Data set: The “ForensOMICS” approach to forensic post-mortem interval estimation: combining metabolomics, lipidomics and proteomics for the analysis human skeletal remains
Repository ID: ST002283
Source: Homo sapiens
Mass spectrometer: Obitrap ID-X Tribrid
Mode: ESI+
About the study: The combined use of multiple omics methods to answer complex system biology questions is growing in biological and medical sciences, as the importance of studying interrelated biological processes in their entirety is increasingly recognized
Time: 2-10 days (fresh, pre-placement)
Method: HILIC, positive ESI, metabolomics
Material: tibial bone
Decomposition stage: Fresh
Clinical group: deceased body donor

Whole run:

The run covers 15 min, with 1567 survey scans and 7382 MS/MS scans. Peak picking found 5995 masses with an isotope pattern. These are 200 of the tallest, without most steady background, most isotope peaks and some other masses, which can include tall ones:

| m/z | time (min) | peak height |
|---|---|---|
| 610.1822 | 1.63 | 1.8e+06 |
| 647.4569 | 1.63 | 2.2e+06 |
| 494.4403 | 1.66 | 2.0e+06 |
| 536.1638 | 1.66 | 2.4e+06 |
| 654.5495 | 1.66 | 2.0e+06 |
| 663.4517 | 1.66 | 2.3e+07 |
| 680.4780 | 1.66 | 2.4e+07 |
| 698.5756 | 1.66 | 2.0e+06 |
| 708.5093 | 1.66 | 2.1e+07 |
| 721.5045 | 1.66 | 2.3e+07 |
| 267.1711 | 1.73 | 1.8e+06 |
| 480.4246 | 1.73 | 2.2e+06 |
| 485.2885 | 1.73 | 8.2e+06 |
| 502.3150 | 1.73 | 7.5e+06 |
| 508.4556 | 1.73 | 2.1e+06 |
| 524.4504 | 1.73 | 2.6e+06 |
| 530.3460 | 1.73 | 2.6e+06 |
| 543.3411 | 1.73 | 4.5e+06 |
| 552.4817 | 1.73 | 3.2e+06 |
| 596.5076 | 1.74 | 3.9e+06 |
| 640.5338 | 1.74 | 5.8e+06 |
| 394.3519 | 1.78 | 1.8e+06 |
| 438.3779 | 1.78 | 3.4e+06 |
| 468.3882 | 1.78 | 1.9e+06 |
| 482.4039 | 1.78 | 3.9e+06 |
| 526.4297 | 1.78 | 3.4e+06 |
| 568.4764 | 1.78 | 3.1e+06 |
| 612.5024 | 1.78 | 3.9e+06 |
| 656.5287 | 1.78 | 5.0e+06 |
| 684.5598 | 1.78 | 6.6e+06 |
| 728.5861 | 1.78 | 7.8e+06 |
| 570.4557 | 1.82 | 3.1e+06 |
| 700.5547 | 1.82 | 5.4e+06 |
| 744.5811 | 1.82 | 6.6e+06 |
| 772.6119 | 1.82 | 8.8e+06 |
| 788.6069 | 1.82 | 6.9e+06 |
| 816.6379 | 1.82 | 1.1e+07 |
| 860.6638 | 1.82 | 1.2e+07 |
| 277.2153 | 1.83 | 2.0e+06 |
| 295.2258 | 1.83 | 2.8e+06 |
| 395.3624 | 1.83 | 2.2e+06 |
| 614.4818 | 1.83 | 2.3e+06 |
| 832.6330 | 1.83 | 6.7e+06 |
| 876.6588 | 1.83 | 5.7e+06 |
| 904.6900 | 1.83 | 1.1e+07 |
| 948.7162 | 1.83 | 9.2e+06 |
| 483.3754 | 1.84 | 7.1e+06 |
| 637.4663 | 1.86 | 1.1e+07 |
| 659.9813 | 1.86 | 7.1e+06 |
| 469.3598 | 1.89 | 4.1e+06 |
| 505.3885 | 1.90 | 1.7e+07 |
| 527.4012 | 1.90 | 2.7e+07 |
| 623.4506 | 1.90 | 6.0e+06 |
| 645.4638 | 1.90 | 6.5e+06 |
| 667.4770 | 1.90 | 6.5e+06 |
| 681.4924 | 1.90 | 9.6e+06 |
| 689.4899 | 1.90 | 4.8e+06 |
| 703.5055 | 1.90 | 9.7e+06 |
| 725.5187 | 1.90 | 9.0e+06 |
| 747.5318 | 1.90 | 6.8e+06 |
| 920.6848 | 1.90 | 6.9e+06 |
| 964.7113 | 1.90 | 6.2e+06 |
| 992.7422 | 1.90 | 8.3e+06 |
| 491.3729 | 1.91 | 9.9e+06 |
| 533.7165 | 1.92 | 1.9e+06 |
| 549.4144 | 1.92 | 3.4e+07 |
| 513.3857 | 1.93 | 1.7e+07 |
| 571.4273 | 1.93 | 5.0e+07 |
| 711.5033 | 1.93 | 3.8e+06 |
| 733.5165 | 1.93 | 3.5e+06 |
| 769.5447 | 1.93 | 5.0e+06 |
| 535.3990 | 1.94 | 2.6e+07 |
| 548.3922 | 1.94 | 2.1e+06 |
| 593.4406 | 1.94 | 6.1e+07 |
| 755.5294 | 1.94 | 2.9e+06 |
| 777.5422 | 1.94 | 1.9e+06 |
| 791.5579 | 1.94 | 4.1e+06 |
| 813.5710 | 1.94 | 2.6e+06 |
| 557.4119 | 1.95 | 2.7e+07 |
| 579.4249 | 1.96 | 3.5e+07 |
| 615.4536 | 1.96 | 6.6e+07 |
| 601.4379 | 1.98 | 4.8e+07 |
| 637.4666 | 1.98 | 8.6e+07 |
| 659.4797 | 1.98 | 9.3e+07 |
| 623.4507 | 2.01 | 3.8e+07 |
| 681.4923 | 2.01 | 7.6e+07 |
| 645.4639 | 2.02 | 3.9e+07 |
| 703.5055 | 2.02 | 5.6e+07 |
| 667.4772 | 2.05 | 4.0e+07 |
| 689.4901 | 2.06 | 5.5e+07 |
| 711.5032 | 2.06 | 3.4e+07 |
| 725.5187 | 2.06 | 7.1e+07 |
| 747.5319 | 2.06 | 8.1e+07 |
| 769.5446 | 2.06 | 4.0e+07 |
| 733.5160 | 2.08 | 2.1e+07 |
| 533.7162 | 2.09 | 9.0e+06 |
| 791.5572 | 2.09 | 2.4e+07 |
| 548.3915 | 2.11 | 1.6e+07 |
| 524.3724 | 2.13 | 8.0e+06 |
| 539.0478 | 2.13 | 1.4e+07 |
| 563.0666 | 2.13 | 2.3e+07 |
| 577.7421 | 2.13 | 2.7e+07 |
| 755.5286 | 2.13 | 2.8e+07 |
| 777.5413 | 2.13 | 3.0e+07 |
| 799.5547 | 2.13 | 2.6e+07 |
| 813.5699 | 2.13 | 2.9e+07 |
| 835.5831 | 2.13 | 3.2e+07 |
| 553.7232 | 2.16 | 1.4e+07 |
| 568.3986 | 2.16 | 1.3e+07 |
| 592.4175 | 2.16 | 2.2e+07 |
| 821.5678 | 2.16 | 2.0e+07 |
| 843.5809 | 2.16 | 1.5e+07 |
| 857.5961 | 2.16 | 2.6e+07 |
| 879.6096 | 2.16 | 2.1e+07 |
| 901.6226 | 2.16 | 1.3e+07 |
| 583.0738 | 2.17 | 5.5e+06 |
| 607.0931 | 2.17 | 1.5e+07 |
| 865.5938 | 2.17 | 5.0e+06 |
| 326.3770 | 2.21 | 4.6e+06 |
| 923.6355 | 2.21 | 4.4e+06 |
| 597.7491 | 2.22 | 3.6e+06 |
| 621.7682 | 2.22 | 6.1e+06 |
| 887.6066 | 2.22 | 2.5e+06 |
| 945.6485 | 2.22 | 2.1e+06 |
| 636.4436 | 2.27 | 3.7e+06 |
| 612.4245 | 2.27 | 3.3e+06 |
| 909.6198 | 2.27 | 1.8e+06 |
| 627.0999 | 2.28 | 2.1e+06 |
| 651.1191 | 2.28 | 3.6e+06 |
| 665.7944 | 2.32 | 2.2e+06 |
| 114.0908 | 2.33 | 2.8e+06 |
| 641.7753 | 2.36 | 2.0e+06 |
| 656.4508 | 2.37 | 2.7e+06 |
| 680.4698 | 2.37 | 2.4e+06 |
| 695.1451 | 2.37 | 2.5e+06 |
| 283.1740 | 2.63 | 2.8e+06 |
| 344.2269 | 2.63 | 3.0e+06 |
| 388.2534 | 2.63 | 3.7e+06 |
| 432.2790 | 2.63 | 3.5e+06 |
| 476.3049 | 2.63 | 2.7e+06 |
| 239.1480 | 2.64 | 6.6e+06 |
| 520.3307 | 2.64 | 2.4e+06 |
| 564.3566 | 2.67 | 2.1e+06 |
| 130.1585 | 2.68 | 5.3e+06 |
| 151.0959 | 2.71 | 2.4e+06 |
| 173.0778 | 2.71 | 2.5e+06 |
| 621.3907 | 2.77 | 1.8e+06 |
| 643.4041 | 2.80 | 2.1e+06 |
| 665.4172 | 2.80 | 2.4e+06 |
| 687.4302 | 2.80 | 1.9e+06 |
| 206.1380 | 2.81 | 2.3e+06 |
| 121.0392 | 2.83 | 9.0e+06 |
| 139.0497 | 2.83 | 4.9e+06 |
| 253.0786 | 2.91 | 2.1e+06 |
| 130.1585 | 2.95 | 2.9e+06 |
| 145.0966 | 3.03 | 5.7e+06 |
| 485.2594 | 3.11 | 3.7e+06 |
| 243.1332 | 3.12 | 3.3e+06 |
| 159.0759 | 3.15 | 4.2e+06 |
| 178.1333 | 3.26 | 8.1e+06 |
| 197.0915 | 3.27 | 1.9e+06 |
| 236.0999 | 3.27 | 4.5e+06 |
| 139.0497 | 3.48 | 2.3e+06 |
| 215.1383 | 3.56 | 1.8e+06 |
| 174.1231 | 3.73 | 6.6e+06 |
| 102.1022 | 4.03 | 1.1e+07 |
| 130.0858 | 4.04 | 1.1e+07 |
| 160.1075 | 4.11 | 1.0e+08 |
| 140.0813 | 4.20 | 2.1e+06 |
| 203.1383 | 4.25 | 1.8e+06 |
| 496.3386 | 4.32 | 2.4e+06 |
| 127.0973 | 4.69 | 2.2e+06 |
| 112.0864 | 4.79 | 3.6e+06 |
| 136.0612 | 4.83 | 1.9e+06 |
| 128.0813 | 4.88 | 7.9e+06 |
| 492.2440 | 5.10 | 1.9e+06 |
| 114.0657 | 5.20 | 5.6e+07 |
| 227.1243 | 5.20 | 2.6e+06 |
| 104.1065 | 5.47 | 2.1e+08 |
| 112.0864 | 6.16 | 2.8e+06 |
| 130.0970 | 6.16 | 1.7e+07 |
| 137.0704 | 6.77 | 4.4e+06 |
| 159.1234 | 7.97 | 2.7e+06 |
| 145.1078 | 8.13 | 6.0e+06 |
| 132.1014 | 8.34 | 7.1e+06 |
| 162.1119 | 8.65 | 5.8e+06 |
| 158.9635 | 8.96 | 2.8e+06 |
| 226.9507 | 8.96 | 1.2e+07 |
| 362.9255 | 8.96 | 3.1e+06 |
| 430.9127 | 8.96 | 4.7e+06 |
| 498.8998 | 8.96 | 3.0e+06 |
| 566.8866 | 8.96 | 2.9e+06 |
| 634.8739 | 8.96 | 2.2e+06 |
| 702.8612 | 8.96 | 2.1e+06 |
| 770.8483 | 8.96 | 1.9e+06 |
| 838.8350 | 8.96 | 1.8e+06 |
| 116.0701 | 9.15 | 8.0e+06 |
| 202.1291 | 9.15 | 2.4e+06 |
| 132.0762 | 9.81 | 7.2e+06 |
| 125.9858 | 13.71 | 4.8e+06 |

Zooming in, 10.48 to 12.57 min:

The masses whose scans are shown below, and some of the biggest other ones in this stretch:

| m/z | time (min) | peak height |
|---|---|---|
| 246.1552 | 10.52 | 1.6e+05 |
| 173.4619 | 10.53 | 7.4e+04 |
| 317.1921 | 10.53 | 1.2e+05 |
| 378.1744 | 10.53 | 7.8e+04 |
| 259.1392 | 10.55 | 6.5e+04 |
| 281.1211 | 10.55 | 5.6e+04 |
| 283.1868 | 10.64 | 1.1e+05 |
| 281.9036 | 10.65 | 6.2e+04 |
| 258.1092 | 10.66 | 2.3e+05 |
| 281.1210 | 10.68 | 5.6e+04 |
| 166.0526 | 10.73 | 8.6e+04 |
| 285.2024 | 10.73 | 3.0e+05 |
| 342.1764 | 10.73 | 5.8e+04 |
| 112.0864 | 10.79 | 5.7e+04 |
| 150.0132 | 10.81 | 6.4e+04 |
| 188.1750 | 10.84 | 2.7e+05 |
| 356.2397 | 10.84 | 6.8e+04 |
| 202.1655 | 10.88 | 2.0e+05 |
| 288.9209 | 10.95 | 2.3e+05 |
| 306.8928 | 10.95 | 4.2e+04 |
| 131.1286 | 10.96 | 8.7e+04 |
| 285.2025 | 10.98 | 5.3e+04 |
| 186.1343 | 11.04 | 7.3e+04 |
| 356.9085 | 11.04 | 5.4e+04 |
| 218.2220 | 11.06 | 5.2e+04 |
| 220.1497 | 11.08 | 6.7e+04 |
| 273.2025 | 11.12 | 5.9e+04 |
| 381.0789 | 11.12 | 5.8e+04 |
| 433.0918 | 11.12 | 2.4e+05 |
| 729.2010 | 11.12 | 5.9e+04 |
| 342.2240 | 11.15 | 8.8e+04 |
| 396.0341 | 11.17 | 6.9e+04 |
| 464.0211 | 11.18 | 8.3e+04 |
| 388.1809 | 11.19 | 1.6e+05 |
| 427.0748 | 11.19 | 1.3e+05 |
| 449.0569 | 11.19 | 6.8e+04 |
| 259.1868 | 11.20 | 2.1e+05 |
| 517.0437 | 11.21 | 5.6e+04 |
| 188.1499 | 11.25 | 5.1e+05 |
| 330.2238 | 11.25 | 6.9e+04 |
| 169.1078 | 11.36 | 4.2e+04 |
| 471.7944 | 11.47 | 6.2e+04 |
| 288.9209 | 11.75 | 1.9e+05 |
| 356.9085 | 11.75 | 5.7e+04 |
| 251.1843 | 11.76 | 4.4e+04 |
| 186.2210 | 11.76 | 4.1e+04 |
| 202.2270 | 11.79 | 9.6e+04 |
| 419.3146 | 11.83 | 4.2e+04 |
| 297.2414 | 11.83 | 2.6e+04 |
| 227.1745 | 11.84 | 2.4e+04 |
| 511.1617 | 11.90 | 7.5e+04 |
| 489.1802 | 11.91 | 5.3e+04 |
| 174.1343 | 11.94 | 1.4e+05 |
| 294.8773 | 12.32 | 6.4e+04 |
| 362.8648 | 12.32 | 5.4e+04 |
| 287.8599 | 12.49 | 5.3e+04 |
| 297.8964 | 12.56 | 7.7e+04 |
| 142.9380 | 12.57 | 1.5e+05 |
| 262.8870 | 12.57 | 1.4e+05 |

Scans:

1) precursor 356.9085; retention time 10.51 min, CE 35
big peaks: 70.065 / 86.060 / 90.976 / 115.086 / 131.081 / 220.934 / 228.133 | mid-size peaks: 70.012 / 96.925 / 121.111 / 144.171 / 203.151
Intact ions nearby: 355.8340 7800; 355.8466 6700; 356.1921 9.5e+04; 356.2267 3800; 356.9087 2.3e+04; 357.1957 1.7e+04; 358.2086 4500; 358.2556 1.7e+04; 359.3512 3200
Formula: undetermined. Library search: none.

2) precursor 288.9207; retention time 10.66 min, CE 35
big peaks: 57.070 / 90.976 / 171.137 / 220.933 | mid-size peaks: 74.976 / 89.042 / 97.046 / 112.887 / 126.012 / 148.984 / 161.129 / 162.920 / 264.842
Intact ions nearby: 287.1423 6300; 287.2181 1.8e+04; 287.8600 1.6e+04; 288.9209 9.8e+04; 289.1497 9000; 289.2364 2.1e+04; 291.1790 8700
Formula: undetermined. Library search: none.

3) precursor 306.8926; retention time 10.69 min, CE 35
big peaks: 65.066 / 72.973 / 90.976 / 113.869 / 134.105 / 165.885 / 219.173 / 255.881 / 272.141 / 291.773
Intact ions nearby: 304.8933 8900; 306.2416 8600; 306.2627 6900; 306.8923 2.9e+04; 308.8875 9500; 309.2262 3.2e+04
Likely inorganic or metal-containing ion.

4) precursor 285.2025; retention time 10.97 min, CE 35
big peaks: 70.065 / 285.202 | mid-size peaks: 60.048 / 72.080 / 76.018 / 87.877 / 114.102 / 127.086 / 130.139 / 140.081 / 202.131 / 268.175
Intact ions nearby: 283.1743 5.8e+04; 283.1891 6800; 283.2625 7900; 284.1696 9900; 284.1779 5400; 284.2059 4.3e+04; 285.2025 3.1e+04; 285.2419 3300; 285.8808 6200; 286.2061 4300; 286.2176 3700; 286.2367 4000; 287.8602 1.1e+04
Ion C12H25N6O2+, likely [M+H]+ of C12H24N6O2; structure open.
Assigned peaks: 285.202 = C12H25N6O2+ (precursor); 268.175 = C12H22N5O2+; 140.081 = C6H10N3O+; 127.086 = C6H11N2O+; 114.102 = C5H12N3+; 72.080 = C4H10N+; 70.065 = C4H8N+
Possible structures for C12H24N6O2 [M+H]+ (probability): N=C(N)NCCCCNC(=O)C1CCCN1C(=O)CN (in silico), p=22%; not listed, p=78%

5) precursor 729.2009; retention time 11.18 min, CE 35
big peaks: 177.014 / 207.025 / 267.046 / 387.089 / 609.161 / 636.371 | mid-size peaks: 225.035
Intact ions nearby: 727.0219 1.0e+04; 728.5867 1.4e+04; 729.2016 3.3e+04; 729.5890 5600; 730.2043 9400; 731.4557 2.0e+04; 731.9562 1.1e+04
Formula: undetermined. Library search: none.

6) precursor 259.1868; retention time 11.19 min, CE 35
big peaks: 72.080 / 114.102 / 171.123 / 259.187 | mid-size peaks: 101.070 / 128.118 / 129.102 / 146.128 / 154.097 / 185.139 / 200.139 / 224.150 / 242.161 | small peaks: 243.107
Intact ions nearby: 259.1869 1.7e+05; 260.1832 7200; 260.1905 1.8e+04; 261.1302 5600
Ion C10H23N6O2+, likely [M+H]+ of C10H22N6O2; structure open. Likely class: Carboxylic acids and derivatives.
Assigned peaks: 259.187 = C10H23N6O2+ (precursor); 242.161 = C10H20N5O2+; 224.150 = C10H18N5O+; 200.139 = C9H18N3O2+; 185.139 = C8H17N4O+; 171.123 = C7H15N4O+; 154.097 = C7H12N3O+; 146.128 = C6H16N3O+; 129.102 = C6H13N2O+; 128.118 = C6H14N3+; 114.102 = C5H12N3+; 101.070 = C4H9N2O+; 72.080 = C4H10N+
Possible structures for C10H22N6O2 [M+H]+ (probability): CC(N)C(=O)NCC(=O)NCCCCN=C(N)N (in silico), p=19%; not listed, p=81%

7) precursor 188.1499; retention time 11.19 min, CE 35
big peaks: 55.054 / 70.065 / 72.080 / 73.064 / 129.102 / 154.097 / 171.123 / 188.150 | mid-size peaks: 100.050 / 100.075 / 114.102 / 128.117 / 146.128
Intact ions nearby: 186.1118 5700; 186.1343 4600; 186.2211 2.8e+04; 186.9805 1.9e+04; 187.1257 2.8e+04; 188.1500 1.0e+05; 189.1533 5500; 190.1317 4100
Ion C7H18N5O+, likely [M+H]+ of C7H17N5O; structure open. Likely class: Carboxylic acids and derivatives.
Assigned peaks: 188.150 = C7H18N5O+ (precursor); 171.123 = C7H15N4O+; 146.128 = C6H16N3O+; 129.102 = C6H13N2O+; 128.117 = C6H14N3+; 114.102 = C5H12N3+; 100.075 = C5H10NO+; 100.050 = C3H6N3O+; 73.064 = C4H9O+; 72.080 = C4H10N+; 70.065 = C4H8N+; 55.054 = C4H7+
Possible structures for C7H17N5O [M+H]+ (probability): N=C(N)NCCCCNC(=O)CN (in silico), p=12%; N=C(N)NCC(=O)NCCCCN (in silico), p=10%; not listed, p=78%

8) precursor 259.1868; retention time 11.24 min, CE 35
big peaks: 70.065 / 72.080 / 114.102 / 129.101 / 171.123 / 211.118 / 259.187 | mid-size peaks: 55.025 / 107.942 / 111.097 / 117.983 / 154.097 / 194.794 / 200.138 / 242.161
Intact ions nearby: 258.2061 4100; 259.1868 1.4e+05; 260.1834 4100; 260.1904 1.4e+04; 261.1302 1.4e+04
Ion C10H23N6O2+, likely [M+H]+ of C10H22N6O2; structure open.
Assigned peaks: 259.187 = C10H23N6O2+ (precursor); 200.138 = C9H18N3O2+; 171.123 = C7H15N4O+; 154.097 = C7H12N3O+; 129.101 = C6H13N2O+; 114.102 = C5H12N3+; 72.080 = C4H10N+; 70.065 = C4H8N+

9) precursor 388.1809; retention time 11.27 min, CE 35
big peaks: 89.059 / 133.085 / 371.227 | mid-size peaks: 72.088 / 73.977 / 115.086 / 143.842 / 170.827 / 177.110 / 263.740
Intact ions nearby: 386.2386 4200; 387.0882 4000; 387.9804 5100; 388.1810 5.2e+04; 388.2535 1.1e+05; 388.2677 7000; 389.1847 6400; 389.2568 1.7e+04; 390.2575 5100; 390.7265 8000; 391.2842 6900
Formula: undetermined. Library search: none. The spectrum may be mixed.

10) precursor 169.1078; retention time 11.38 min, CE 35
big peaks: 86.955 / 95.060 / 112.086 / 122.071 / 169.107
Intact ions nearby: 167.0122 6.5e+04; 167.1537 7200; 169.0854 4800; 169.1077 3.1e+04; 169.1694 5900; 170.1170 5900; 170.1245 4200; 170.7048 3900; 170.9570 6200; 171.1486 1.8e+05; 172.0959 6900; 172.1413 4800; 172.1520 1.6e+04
Ion C7H13N4O+, likely [M+H]+ of C7H12N4O; structure open.
Assigned peaks: 169.107 = C7H13N4O+ (precursor); 122.071 = C6H8N3+; 112.086 = C5H10N3+; 95.060 = C5H7N2+
Possible structures for C7H12N4O [M+H]+ (probability): 2-amino-N-[2-(1H-imidazol-5-yl)ethyl]acetamide, NCC(=O)NCCc1cnc[nH]1, p=46%; not listed, p=54%

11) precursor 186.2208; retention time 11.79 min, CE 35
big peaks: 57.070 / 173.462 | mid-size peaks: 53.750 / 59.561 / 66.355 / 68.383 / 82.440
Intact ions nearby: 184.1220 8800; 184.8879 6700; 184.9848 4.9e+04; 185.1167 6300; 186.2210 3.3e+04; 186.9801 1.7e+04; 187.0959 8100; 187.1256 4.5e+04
The ion is C12H28N+. This scan alone may not settle the call. Some main peaks are unassigned, so the spectrum may be mixed.

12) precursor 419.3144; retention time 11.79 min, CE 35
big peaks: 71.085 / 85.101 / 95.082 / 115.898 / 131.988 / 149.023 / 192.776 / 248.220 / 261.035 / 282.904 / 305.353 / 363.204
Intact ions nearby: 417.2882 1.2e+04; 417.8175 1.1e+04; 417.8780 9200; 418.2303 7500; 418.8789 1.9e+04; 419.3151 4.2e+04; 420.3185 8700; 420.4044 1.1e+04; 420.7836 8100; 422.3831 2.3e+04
[M+H]+ of C26H42O4; a weak lead is Maxacalcitol, C=C1C(=CC=C2CCCC3(C)C2CCC3C(C)OCCC(C)(C)O)CC(O)CC1O or something close to it. Some main peaks are unassigned, so the spectrum may be mixed.

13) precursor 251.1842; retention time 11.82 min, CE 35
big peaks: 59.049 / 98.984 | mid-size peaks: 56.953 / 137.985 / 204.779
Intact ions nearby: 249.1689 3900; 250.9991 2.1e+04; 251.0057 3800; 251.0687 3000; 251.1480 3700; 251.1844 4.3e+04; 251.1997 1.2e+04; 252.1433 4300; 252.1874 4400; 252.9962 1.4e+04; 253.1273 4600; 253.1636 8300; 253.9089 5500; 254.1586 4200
Best ion formula, uncertain: C12H27O5+. This scan alone may not settle the call. Some main peaks are unassigned, so the spectrum may be mixed.

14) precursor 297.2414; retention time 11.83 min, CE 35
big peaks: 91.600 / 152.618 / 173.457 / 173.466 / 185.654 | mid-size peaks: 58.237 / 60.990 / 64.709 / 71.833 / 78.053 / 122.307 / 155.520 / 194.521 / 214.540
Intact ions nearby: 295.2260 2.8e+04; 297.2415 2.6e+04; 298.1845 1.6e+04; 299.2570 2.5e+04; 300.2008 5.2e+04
The ion is C18H33O3+. This scan alone may not settle the call. Some main peaks are unassigned, so the spectrum may be mixed.

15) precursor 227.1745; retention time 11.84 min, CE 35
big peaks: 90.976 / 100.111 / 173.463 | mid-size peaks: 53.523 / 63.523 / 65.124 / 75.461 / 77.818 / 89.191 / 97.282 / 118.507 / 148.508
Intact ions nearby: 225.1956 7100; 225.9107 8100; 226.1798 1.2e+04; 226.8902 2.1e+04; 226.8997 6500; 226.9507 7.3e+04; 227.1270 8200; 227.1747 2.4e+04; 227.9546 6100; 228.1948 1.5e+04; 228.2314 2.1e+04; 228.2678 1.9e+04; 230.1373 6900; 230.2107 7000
The ion is C12H23N2O2+. This scan alone may not settle the call. Some main peaks are unassigned, so the spectrum may be mixed. The spectrum may be mixed.

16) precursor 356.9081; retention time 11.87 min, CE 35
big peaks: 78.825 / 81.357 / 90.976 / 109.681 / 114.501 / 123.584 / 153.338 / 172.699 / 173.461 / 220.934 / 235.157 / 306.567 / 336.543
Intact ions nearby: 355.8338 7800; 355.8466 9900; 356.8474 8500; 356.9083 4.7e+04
Likely inorganic or metal-containing ion. This scan alone may not settle the call.

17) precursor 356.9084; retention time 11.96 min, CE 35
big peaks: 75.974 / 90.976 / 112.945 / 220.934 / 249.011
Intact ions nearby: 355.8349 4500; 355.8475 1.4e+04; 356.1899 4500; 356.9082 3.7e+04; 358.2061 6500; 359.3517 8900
Likely inorganic or metal-containing ion.

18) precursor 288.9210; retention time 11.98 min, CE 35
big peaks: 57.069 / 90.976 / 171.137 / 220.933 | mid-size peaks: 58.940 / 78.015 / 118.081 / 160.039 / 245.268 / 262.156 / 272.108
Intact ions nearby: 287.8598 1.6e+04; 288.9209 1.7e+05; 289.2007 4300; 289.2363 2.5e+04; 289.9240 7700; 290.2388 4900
Formula: undetermined. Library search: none.

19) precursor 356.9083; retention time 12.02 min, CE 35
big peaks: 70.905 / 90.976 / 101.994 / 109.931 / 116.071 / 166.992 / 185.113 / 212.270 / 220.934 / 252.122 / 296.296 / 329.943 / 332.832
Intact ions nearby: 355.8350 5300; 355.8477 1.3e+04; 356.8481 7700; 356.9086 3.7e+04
Likely inorganic or metal-containing ion. This scan alone may not settle the call.

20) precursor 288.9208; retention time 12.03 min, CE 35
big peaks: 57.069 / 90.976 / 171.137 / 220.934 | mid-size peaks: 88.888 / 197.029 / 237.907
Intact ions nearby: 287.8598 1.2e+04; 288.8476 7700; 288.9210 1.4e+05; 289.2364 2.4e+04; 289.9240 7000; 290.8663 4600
Formula: undetermined. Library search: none.

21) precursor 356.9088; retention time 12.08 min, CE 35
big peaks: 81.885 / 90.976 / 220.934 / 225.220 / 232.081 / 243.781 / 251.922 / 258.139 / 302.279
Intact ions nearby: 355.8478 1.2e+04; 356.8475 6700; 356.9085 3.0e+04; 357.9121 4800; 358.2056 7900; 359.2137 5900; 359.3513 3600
Likely inorganic or metal-containing ion. This scan alone may not settle the call.

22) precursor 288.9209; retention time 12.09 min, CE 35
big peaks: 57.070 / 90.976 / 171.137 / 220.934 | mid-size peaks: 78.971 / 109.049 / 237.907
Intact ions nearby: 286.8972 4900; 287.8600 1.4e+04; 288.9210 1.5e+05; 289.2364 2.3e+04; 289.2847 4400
Formula: undetermined. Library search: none.

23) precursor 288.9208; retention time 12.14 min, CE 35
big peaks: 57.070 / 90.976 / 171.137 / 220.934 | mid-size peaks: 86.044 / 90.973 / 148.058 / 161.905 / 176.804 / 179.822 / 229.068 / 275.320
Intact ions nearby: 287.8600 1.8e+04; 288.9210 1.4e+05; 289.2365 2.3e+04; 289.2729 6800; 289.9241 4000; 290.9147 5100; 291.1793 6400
Formula: undetermined. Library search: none.

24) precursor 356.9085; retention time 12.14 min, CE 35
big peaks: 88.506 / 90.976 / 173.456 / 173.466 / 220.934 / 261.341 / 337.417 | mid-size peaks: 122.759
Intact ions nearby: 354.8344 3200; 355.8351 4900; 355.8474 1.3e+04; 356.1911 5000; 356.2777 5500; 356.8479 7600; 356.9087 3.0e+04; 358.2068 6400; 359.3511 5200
Likely inorganic or metal-containing ion. This scan alone may not settle the call.

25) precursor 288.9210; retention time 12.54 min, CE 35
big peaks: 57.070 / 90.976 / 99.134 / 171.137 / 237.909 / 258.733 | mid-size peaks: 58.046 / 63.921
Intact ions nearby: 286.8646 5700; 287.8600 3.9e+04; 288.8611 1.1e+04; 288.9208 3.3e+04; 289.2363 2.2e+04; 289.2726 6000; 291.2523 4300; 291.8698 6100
Formula: undetermined. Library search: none. The spectrum may be mixed.

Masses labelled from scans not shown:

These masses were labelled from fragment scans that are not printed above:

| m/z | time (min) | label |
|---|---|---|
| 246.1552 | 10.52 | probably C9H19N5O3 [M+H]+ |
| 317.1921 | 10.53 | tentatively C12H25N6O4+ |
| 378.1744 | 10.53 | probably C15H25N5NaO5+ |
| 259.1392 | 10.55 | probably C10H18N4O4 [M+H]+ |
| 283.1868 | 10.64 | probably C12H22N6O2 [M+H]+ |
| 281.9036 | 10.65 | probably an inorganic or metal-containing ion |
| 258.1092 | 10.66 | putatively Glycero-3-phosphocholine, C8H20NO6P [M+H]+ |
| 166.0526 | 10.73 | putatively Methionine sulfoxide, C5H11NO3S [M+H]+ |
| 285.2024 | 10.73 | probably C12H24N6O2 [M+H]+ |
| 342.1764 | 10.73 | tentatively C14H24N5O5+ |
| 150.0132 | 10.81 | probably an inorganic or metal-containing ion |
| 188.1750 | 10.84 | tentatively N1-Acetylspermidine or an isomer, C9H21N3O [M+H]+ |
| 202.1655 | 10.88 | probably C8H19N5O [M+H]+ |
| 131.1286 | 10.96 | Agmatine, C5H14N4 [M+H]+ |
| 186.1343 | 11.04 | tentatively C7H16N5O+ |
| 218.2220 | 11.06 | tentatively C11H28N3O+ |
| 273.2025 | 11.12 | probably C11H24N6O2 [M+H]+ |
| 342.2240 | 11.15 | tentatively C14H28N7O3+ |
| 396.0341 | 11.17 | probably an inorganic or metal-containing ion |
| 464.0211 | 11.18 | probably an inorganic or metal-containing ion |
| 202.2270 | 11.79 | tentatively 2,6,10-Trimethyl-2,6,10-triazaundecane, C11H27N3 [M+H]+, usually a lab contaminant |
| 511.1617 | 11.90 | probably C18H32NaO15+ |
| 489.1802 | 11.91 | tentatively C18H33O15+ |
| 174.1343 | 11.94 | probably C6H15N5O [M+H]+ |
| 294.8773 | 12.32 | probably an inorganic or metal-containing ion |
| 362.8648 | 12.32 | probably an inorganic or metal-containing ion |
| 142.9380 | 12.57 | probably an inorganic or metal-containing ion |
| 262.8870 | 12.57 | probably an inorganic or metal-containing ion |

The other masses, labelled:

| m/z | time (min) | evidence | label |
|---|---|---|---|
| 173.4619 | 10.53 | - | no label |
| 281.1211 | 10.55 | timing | probably [M+Na]+ of the molecule that gives 259.1392 (C10H18N4O4) |
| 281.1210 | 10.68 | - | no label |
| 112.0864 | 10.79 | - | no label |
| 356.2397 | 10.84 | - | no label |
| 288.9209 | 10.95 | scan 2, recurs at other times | no label (perhaps background, or a peak's tail) |
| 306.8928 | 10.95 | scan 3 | probably an inorganic or metal-containing ion |
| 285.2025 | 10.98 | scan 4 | probably C12H24N6O2 [M+H]+ |
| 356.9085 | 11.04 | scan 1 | no label |
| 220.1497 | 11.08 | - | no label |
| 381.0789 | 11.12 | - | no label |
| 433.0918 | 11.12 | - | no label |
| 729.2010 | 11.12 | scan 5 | no label |
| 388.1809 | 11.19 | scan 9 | no label |
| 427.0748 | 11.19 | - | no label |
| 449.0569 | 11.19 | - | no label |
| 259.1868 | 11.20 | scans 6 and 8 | probably C10H22N6O2 [M+H]+ |
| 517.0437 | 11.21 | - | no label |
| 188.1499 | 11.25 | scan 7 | probably C7H17N5O [M+H]+ |
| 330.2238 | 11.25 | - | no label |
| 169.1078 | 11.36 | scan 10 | probably C7H12N4O [M+H]+ |
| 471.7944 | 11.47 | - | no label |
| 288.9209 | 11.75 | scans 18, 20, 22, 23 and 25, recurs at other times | no label (perhaps background, or a peak's tail) |
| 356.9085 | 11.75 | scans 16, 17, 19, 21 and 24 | probably an inorganic or metal-containing ion |
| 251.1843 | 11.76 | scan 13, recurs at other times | tentatively C12H27O5+ (the spectrum may be mixed) (perhaps background, or a peak's tail) |
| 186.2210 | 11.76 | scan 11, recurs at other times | probably C12H28N+ (the spectrum may be mixed) (perhaps background, or a peak's tail) |
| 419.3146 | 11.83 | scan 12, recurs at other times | tentatively Maxacalcitol or an isomer, C26H42O4 [M+H]+ (the spectrum may be mixed) (perhaps background, or a peak's tail) |
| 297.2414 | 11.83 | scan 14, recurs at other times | probably C18H33O3+ (the spectrum may be mixed) (perhaps background, or a peak's tail) |
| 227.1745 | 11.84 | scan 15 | probably C12H23N2O2+ (the spectrum may be mixed) |
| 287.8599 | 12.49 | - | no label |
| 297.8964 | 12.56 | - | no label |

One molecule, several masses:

- At 10.55 min, 2 masses probably come from one molecule, C10H18N4O4: 259.1392 [M+H]+ and 281.1211 [M+Na]+.